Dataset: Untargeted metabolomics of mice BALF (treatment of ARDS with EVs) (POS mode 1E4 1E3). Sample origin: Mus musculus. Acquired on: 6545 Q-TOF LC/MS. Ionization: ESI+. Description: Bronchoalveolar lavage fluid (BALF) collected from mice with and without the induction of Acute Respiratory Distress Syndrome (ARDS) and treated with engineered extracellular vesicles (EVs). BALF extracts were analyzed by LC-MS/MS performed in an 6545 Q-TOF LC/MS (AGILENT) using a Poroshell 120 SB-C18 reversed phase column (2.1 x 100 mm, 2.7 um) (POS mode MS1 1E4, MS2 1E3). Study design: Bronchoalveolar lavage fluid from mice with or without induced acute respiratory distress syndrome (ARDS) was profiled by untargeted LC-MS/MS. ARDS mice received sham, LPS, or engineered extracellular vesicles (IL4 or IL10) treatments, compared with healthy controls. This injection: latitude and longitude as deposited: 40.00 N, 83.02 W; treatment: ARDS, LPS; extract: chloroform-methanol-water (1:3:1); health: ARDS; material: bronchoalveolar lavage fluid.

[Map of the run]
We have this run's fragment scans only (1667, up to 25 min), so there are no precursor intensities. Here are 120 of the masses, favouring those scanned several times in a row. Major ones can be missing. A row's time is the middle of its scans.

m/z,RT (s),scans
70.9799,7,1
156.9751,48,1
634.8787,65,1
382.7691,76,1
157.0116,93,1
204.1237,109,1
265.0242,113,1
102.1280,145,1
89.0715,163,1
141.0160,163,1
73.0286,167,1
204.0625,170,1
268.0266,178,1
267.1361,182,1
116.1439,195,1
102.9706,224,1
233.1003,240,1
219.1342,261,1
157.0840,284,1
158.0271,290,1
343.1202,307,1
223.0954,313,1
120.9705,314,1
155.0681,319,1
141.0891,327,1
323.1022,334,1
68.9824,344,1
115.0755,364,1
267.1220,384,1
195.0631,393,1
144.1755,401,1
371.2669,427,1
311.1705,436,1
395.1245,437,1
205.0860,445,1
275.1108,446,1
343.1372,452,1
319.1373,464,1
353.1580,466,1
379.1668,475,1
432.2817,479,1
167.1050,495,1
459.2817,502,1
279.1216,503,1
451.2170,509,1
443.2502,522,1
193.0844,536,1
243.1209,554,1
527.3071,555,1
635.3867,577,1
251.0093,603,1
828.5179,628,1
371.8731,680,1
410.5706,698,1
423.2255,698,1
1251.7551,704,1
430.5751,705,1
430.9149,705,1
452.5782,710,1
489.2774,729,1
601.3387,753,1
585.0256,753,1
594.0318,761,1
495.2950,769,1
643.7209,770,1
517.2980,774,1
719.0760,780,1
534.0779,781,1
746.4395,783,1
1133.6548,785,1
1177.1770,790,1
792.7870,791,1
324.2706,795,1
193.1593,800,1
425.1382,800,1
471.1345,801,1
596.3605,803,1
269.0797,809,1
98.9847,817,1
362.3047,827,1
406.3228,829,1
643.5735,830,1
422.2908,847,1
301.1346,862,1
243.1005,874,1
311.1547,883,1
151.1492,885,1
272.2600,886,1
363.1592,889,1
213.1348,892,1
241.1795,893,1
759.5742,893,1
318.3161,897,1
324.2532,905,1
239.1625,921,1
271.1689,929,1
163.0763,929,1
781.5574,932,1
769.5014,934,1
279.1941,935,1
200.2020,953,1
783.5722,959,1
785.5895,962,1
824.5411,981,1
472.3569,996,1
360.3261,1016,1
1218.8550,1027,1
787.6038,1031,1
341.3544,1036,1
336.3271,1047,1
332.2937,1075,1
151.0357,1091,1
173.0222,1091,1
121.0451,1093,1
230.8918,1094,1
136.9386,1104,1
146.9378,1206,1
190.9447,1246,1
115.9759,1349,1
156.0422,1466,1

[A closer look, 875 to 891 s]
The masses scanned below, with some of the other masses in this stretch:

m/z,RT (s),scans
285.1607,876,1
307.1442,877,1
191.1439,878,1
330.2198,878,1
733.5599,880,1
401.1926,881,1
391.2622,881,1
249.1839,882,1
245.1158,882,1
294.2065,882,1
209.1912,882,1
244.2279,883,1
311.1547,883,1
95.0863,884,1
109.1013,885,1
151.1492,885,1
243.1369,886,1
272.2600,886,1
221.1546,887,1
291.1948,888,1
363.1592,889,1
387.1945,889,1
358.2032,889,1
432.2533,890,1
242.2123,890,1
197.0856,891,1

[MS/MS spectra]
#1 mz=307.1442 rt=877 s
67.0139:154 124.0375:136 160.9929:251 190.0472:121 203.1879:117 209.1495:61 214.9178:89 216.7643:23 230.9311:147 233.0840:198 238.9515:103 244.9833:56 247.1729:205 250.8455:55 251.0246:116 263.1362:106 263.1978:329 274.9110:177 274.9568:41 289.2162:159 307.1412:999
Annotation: Ion formula C17H20N2NaO2+; adduct and structure open. This ion alone may not settle the call.

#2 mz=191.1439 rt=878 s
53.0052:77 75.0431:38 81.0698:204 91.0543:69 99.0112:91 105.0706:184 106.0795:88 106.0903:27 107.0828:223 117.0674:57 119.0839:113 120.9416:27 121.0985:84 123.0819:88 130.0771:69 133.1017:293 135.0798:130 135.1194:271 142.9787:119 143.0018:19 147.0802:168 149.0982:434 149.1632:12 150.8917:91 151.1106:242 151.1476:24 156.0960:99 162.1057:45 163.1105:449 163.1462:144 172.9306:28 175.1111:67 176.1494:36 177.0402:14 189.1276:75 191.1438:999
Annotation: Ion formula C13H19O+; adduct and structure open. A better scan would help confirm this.

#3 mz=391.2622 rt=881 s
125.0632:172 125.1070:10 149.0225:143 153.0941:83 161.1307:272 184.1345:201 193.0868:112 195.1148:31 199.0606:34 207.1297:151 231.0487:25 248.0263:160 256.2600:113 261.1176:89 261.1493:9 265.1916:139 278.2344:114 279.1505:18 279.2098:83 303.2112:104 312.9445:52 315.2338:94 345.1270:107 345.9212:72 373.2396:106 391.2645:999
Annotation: Best ion formula, uncertain: C25H36NaO2+. This ion alone may not settle the call.

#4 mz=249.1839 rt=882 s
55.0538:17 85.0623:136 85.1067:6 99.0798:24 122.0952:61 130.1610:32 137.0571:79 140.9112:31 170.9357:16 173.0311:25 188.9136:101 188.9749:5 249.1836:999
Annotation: Ion formula C14H26NaO2+; adduct and structure open. This ion alone may not settle the call.

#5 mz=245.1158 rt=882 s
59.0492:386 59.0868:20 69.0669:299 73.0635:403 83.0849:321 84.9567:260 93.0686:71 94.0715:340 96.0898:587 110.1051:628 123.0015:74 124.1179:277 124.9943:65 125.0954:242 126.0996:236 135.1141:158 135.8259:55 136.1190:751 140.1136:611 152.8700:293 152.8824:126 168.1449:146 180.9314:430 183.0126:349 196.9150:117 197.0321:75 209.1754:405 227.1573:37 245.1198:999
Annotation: No confident formula. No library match.

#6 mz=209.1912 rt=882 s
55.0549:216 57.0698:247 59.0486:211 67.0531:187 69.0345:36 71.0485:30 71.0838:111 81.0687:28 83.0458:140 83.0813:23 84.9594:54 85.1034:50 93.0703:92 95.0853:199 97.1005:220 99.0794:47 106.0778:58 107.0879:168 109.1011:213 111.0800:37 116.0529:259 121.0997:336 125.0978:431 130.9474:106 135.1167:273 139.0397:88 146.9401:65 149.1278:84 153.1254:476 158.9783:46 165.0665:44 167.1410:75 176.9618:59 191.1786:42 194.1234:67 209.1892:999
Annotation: Ion formula C14H25O+; adduct and structure open.

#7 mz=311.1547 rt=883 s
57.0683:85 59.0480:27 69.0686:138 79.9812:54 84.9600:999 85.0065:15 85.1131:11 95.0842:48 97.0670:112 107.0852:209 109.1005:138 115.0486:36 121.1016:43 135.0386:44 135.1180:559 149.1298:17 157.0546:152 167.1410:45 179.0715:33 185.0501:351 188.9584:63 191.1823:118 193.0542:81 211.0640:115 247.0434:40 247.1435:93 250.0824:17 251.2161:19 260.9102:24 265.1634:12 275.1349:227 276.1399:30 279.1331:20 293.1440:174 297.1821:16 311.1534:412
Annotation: Losses from the precursor: H2O to 293.1440. No confident formula. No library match.

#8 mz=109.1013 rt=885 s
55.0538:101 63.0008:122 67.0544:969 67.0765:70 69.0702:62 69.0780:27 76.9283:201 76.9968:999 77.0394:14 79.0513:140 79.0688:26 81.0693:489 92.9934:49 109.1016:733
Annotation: Ion formula C8H13+; adduct and structure open. Confidence 0.99.
Peak formulas, by exact mass: 109.1016 C8H13+ (precursor); 81.0693 C6H9+; 69.0702 C5H9+; 67.0544 C5H7+; 55.0538 C4H7+

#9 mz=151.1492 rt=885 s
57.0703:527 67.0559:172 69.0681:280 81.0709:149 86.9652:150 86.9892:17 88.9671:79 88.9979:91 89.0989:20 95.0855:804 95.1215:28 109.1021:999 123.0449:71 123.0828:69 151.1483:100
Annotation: Ion formula C11H19+; adduct and structure open. Confidence 1.00.
Peak formulas, by exact mass: 151.1483 C11H19+ (precursor); 109.1021 C8H13+; 95.0855 C7H11+; 81.0709 C6H9+; 57.0703 C4H9+

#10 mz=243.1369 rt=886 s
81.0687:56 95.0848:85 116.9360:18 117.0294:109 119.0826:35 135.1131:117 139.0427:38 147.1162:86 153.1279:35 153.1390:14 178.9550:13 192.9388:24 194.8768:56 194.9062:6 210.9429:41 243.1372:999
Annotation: Ion formula C14H20NaO2+; adduct and structure open. This ion alone may not settle the call.

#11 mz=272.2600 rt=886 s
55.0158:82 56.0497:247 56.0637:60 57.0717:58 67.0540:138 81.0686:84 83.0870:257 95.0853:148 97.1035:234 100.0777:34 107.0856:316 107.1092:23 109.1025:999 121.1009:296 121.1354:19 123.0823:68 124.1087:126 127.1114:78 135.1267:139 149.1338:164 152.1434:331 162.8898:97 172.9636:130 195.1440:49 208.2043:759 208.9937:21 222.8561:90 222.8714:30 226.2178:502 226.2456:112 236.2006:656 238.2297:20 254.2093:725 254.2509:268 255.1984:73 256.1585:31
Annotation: Best ion formula, uncertain: C16H34NO2+.

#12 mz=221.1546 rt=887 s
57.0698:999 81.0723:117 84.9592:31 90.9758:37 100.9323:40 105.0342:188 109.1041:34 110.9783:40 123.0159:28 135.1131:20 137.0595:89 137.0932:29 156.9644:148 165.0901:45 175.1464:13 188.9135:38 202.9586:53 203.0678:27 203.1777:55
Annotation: Ion formula C14H21O2+; adduct and structure open. Confidence 0.97.
Peak formulas, by exact mass: 137.0595 C8H9O2+; 105.0342 C7H5O+; 57.0698 C4H9+

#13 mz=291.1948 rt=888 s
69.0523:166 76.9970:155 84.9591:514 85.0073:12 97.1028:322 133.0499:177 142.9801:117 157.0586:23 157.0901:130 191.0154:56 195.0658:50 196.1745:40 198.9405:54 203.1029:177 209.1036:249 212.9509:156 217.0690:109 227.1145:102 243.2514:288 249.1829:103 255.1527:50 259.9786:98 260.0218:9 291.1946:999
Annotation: Ion formula C16H28NaO3+; adduct and structure open. This ion alone may not settle the call.

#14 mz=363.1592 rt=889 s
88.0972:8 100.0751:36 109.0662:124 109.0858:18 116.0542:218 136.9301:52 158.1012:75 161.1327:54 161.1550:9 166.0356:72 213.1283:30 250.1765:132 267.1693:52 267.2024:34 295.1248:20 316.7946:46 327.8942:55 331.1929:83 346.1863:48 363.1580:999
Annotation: Ion formula C21H24NaO4+; adduct and structure open. This ion alone may not settle the call.

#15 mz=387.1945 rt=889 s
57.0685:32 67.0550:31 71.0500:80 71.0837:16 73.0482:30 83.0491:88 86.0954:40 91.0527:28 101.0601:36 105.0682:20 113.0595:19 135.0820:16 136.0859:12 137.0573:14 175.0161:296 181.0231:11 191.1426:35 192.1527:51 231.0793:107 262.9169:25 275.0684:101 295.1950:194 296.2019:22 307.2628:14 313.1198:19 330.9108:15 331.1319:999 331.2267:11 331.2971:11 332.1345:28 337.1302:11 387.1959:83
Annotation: Losses from the precursor: C4H8 to 331.1319. No confident formula. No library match.

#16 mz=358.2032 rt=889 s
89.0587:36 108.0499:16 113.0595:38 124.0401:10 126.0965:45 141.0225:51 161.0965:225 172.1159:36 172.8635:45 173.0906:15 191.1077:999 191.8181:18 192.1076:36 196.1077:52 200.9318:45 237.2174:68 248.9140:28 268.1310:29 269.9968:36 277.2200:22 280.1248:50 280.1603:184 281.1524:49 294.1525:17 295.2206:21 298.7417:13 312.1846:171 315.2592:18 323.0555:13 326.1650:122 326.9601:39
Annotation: Ion formula C21H28NO4+; adduct and structure open. Confidence 1.00.
Peak formulas, by exact mass: 191.1077 C12H15O2+; 161.0965 C11H13O+

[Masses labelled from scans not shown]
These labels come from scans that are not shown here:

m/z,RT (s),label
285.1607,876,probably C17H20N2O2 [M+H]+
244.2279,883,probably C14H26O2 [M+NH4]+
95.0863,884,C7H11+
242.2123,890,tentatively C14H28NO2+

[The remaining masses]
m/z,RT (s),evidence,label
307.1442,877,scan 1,probably C17H20N2NaO2+
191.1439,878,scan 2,probably C13H19O+
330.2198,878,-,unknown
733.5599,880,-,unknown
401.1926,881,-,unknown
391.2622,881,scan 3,tentatively C25H36NaO2+
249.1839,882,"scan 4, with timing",probably [M+Na]+ of the molecule that gives 244.2279 (C14H26O2)
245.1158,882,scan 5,unknown
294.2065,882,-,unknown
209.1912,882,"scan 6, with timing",probably [M+H-H2O]+ of the molecule that gives 244.2279 (C14H26O2)
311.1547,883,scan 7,unknown
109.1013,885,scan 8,C8H13+
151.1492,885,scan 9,C11H19+
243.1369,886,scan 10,probably C14H20NaO2+
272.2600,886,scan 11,tentatively C16H34NO2+
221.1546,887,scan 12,C14H21O2+
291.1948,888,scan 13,probably C16H28NaO3+
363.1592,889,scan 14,probably C21H24NaO4+
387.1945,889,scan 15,unknown
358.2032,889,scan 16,C21H28NO4+
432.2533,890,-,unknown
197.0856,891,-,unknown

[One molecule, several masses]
- At 883 s, 3 masses probably come from one molecule, C14H26O2: 244.2279 [M+NH4]+, 249.1839 [M+Na]+ and 209.1912 [M+H-H2O]+.